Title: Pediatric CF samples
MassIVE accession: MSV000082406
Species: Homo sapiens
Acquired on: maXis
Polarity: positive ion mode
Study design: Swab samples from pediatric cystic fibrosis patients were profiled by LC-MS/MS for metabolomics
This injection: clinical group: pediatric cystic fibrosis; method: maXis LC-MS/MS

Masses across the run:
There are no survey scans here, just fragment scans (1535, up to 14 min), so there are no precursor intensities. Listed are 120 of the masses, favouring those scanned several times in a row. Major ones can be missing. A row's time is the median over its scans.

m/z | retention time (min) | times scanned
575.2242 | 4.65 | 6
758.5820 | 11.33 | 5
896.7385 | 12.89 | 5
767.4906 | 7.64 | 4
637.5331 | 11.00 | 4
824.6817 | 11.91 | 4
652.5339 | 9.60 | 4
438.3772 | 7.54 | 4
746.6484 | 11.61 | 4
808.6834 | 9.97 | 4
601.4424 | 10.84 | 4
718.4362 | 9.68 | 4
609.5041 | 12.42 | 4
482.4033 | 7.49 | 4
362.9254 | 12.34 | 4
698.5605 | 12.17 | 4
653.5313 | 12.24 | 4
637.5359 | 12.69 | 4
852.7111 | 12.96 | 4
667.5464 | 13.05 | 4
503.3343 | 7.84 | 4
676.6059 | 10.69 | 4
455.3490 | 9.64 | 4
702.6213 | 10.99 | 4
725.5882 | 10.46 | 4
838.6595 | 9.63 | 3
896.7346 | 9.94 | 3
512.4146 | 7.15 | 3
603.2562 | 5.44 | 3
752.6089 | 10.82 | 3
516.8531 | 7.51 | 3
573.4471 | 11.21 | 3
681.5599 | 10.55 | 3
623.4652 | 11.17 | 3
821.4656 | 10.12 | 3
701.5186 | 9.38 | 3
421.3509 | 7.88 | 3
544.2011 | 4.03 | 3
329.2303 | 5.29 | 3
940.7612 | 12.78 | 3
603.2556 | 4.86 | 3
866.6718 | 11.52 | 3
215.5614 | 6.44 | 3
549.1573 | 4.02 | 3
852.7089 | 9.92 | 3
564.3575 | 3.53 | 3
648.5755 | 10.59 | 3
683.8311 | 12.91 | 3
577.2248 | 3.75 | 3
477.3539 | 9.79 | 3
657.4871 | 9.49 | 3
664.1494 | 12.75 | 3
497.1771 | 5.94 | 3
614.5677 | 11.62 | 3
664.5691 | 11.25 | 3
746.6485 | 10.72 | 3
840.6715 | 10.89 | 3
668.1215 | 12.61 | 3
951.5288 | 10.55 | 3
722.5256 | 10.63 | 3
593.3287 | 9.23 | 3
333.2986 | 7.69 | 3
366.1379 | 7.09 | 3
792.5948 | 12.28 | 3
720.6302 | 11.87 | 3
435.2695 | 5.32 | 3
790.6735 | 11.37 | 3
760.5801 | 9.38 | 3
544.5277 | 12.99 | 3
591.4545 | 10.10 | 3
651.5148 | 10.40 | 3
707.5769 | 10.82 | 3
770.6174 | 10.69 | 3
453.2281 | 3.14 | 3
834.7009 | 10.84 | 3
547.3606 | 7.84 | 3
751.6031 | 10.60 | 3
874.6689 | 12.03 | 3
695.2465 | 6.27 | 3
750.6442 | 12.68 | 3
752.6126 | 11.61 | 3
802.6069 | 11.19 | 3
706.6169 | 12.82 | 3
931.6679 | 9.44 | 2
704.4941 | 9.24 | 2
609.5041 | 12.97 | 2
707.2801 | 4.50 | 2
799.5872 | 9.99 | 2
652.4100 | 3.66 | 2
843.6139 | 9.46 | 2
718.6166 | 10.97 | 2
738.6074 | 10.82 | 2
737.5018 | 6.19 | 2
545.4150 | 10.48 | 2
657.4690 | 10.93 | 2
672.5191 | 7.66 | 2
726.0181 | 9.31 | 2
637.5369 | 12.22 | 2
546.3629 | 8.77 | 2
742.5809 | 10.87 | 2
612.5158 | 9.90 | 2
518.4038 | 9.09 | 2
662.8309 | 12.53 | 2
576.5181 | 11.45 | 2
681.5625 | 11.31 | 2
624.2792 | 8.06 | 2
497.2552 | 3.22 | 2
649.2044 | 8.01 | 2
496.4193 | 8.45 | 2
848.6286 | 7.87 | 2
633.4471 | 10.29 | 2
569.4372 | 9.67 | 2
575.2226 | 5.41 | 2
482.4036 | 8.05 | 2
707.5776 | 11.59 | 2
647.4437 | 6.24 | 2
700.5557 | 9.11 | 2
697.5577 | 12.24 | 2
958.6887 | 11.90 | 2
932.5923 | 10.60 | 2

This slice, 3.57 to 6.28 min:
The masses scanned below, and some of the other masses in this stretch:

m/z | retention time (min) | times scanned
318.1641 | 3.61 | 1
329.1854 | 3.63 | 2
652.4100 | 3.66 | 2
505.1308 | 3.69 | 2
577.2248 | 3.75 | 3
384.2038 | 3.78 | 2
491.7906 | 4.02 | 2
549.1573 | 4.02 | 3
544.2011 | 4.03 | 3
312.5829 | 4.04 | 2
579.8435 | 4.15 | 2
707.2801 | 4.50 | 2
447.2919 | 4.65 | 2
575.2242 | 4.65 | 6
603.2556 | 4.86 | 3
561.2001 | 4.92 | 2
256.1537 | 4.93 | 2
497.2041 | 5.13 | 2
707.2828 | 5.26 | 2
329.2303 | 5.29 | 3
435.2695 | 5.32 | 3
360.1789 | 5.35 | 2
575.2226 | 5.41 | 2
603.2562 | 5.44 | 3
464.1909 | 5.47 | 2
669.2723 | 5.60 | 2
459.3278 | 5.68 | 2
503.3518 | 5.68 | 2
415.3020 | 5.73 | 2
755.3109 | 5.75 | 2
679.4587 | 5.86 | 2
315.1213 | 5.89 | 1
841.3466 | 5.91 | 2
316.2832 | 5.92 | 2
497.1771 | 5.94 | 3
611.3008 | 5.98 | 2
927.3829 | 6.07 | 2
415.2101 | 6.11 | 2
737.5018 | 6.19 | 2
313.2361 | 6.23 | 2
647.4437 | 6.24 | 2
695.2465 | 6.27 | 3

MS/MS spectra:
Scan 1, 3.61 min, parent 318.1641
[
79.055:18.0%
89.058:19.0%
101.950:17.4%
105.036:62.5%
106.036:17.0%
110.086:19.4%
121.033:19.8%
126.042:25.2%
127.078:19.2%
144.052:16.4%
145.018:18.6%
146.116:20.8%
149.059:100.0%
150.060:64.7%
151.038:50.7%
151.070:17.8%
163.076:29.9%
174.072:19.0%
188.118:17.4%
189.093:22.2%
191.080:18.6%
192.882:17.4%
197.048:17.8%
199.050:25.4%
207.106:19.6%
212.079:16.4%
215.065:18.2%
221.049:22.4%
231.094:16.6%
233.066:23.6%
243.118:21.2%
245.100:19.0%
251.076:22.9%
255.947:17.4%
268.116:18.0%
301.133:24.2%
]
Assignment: Tentative composition C13H24N3O6+. This spectrum alone may not be enough to confirm it.

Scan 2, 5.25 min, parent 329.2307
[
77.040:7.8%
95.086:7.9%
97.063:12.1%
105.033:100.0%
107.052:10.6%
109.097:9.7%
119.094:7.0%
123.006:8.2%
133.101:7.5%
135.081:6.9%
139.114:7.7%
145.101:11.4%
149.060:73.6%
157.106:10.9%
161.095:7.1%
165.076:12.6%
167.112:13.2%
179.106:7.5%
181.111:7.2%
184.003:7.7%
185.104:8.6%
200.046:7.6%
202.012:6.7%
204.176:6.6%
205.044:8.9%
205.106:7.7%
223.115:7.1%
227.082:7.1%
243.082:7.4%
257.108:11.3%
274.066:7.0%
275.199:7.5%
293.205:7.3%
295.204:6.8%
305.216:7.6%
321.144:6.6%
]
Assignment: Tentative composition C18H33O5+.
Annotated peaks:
95.086 = C7H11+
105.033 = C7H5O+
133.101 = C10H13+
145.101 = C11H13+
149.060 = C9H9O2+
179.106 = C11H15O2+
205.106 = C9H17O5+ (loss of C9H16)
275.199 = C18H27O2+ (loss of 3 H2O)
Candidates for C18H32O5 [M+H]+, with the chance of each:
CCCCCC1CCCCCC(O)CC(O)C(O)C=CC(=O)O1 0.13
other 0.87

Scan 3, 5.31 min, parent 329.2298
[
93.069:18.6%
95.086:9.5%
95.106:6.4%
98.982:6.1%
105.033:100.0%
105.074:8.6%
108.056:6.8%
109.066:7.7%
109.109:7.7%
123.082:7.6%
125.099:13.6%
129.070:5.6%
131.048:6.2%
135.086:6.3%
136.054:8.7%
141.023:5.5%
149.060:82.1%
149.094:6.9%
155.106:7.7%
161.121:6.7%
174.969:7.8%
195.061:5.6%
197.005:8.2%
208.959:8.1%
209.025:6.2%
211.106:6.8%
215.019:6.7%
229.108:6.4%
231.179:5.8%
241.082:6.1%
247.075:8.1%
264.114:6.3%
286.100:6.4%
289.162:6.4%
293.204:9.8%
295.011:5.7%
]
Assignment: Tentative composition C18H33O5+. This scan alone may not settle the call.
Annotated peaks:
93.069 = C7H9+
95.086 = C7H11+
105.033 = C7H5O+
129.070 = C10H9+
149.060 = C9H9O2+
155.106 = C9H15O2+ (loss of C9H18O3)
Candidates for C18H32O5 [M+H]+, with the chance of each:
CCCCCC1CCCCCC(O)CC(O)C(O)C=CC(=O)O1 0.09
other 0.91

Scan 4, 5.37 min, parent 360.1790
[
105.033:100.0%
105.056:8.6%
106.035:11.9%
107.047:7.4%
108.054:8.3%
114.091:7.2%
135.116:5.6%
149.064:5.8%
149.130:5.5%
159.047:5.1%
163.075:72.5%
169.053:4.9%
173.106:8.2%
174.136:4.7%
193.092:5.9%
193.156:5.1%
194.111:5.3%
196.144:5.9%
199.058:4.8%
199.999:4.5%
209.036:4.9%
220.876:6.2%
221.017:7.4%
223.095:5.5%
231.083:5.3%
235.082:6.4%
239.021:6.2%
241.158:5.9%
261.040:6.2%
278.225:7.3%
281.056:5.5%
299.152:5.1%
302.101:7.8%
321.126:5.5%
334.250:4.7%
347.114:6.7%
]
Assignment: Tentative composition C20H26NO5+.
Annotated peaks:
105.033 = C7H5O+
114.091 = C6H12NO+
135.116 = C10H15+
163.075 = C10H11O2+ (loss of C10H15NO3)
223.095 = C12H15O4+ (loss of C8H11NO)
241.158 = C17H21O+ (loss of C3H5NO4)
302.101 = C16H16NO5+ (loss of C4H10)

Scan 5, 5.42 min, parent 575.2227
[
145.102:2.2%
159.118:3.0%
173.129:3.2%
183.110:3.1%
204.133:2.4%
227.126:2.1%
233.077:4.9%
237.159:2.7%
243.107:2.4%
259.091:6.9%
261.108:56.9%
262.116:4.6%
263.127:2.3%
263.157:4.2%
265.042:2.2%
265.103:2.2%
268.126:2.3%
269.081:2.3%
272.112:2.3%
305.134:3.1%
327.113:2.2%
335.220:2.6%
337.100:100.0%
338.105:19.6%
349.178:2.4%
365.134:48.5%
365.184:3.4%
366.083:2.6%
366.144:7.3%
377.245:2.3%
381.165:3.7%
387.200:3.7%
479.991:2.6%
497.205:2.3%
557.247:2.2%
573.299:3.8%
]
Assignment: Ion C31H36NaO9+, likely [M+Na]+ of C31H36O9; structure open. Much of the strong signal is not assigned to this ion.

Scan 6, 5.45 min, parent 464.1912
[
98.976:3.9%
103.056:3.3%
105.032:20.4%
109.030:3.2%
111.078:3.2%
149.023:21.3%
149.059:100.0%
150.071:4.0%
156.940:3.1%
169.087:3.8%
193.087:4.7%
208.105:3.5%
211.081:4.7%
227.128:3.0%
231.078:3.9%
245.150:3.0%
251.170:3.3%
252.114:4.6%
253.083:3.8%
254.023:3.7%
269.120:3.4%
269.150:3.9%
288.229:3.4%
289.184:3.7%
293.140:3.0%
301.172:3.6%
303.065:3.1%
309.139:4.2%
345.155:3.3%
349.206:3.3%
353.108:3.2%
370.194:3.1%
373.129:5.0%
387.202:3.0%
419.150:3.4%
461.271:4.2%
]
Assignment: Ion C23H30NO9+, likely [M+NH4]+ of C23H26O9; structure open. This scan alone may not settle the call.
Annotated peaks:
149.023 = C8H5O3+
149.059 = C9H9O2+
211.081 = C7H15O7+
Candidates for C23H26O9 [M+NH4]+, with the chance of each:
O=C(OCCOCCOC(=O)c1ccccc1C(=O)OCCOCCO)c1ccccc1 (in silico) 0.07
O=C(OCCOCCOCCOCCOC(=O)c1ccccc1C(=O)O)c1ccccc1 (in silico) 0.07
other 0.86

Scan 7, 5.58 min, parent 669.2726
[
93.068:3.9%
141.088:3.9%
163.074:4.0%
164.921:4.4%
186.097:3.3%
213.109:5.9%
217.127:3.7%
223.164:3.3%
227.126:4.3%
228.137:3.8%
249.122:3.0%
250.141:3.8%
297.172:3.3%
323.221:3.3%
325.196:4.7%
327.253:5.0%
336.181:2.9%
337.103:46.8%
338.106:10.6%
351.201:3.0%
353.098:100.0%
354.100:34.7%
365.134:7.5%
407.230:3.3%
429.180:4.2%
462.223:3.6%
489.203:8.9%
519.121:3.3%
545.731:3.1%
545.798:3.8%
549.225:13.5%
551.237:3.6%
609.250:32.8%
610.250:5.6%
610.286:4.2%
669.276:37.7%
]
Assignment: Tentative composition C30H46NaO15+. This scan alone may not settle the call.
Annotated peaks:
213.109 = C9H18NaO4+
227.126 = C10H20NaO4+
325.196 = C16H30NaO5+
327.253 = C19H35O4+
609.250 = C28H42NaO13+ (loss of C2H4O2)
669.276 = precursor

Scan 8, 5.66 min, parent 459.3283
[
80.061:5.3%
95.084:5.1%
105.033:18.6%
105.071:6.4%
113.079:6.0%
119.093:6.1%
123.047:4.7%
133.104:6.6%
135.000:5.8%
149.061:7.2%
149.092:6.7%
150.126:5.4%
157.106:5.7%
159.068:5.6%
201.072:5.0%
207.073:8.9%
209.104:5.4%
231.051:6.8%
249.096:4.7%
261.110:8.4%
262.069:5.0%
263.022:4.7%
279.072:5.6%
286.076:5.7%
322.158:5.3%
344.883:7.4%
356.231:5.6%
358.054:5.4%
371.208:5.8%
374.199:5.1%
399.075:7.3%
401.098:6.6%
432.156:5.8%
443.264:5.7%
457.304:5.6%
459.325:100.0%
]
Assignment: By mass alone: 149.092 C5H13N2O3+. No confident formula. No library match.

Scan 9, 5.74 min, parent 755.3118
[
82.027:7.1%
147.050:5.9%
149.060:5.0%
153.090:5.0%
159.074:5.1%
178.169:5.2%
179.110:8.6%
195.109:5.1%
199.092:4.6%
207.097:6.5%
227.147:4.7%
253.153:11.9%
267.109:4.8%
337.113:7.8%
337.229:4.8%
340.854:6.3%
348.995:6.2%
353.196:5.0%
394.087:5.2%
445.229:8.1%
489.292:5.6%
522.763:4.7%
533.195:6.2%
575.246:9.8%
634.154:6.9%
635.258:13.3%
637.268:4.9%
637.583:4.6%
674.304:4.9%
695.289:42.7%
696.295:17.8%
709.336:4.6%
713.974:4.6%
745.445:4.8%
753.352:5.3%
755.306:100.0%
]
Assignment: Tentative composition C34H52NaO17+. This scan alone may not settle the call.

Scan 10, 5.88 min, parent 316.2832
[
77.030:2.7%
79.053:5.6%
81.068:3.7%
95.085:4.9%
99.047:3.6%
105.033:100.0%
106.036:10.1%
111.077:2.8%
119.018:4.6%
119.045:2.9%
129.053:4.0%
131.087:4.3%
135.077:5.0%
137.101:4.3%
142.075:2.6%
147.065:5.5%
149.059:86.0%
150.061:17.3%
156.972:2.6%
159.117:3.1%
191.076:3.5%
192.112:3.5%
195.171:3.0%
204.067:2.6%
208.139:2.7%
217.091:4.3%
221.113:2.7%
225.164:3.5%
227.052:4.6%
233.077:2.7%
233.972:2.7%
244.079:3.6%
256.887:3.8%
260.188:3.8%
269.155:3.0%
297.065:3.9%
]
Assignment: Tentative composition C18H38NO3+.

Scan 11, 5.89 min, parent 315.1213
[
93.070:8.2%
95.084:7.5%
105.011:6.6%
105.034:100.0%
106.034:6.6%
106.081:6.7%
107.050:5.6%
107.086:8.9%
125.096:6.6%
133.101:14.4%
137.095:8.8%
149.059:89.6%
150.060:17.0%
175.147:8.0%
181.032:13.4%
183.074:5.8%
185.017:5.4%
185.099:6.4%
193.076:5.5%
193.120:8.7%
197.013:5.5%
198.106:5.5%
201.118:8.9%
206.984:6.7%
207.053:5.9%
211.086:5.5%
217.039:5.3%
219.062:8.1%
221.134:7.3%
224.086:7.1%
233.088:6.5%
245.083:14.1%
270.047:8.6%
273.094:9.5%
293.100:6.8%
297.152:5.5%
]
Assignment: Tentative composition C18H19O5+.

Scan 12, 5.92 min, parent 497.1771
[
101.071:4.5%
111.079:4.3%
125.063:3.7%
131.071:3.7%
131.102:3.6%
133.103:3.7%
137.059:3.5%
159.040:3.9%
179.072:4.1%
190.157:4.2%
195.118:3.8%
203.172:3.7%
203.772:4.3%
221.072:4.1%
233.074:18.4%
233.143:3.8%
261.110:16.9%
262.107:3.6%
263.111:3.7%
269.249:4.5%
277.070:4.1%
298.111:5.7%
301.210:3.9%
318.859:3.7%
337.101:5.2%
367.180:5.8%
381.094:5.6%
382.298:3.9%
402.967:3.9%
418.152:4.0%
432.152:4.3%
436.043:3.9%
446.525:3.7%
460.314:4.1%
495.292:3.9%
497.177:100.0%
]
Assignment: Tentative composition C25H30NaO9+. This scan alone may not settle the call.

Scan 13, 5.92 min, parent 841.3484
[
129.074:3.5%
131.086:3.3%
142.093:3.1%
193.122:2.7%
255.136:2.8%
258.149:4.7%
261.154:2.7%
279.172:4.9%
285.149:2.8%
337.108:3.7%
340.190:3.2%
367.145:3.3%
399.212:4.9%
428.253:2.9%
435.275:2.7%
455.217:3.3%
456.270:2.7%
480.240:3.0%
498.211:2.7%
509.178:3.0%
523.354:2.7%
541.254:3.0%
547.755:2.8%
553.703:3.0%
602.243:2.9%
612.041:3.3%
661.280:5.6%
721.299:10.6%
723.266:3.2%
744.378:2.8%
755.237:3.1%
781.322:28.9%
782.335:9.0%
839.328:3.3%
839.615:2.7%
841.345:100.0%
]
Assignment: Tentative composition C38H58NaO19+. This scan alone may not settle the call.
Annotated peaks:
193.122 = C12H17O2+
279.172 = C18H24NaO+
337.108 = C11H22NaO10+
399.212 = C22H32NaO5+
435.275 = C25H39O6+
661.280 = C32H46NaO13+ (loss of C6H12O6)
721.299 = C34H50NaO15+ (loss of C4H8O4)
755.237 = C32H44NaO19+ (loss of C6H14)
781.322 = C36H54NaO17+ (loss of C2H4O2)
841.345 = precursor

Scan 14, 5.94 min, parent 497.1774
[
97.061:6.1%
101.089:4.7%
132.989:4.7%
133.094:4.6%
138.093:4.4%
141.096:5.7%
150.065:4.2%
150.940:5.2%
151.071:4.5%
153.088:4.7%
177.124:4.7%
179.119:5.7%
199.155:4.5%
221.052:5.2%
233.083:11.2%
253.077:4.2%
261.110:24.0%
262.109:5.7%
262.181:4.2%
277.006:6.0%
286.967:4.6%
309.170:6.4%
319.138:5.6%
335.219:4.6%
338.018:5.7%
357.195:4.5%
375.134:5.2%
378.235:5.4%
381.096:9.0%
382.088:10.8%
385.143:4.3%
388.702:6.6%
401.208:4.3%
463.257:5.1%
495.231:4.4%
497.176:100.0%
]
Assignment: Tentative composition C25H30NaO9+. This scan alone may not settle the call.

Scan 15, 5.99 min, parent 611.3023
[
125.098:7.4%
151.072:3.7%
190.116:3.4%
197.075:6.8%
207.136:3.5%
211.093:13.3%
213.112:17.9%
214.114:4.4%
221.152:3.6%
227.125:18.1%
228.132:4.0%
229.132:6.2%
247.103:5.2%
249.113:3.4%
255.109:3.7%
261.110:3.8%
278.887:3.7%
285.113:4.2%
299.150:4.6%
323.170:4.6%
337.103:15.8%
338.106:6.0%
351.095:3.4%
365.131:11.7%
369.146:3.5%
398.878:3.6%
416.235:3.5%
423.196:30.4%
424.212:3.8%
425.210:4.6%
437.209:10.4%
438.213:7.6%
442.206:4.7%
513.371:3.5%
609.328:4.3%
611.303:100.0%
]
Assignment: The ion is C29H48NaO12+. This scan alone may not settle the call.

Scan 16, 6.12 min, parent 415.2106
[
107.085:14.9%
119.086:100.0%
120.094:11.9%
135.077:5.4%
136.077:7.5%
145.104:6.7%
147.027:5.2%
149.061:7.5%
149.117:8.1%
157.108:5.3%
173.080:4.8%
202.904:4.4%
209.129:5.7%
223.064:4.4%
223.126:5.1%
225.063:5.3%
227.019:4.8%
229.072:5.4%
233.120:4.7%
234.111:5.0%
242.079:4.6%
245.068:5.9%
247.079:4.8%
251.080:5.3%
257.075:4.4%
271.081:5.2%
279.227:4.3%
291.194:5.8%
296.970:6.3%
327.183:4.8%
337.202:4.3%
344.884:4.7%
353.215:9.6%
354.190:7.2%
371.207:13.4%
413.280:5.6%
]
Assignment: Ion C24H31O6+, likely [M+H]+ of C24H30O6; structure open.
Annotated peaks:
107.085 = C8H11+
119.086 = C9H11+
147.027 = C5H7O5+
149.117 = C7H17O3+
173.080 = C8H13O4+
291.194 = C18H27O3+ (loss of C6H4O3)

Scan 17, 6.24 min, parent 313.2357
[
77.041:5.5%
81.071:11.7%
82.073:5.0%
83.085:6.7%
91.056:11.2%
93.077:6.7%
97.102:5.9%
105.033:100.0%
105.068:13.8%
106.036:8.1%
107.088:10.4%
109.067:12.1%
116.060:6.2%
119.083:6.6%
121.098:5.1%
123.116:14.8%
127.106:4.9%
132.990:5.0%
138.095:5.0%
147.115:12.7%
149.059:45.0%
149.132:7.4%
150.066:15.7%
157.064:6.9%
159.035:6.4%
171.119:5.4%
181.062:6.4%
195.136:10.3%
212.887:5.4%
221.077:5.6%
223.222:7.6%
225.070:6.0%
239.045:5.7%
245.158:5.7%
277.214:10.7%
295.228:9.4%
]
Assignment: Tentative composition C18H33O4+.
Annotated peaks:
83.085 = C6H11+
97.102 = C7H13+
105.033 = C7H5O+
123.116 = C9H15+ (loss of C9H18O4)
149.059 = C9H9O2+
149.132 = C11H17+ (loss of C7H16O4)

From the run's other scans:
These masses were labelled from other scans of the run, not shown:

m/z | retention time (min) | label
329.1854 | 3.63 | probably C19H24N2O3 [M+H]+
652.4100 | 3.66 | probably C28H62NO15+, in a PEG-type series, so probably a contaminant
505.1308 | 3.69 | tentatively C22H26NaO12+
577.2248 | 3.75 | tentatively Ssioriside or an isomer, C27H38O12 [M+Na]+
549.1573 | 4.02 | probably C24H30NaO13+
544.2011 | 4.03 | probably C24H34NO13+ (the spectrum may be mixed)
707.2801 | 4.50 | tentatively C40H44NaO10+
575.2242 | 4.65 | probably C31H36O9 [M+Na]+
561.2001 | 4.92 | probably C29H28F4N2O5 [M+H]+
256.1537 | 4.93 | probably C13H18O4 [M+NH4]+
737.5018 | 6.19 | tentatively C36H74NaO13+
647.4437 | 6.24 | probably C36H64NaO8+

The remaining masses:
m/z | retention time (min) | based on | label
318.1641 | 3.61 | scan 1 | tentatively C13H24N3O6+
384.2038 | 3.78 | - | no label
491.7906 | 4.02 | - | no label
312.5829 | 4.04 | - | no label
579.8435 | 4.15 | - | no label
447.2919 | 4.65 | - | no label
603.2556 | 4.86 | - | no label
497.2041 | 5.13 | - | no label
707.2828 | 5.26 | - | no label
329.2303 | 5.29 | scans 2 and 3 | tentatively C18H33O5+
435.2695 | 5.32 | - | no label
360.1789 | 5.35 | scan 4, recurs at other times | tentatively C20H26NO5+ (perhaps background, or a peak's tail)
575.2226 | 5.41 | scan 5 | probably C31H36O9 [M+Na]+ (the spectrum may be mixed)
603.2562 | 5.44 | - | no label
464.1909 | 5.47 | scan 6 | probably C23H26O9 [M+NH4]+
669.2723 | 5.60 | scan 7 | tentatively C30H46NaO15+
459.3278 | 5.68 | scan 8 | no label
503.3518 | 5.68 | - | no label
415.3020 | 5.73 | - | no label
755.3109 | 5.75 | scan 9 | tentatively C34H52NaO17+
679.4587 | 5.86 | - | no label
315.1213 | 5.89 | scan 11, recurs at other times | tentatively C18H19O5+ (perhaps background, or a peak's tail)
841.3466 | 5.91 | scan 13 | tentatively C38H58NaO19+
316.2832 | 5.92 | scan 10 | tentatively C18H38NO3+
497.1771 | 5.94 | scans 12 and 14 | tentatively C25H30NaO9+
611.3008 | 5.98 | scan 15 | probably C29H48NaO12+
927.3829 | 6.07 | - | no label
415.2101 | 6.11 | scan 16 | probably C24H30O6 [M+H]+
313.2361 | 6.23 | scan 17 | tentatively C18H33O4+
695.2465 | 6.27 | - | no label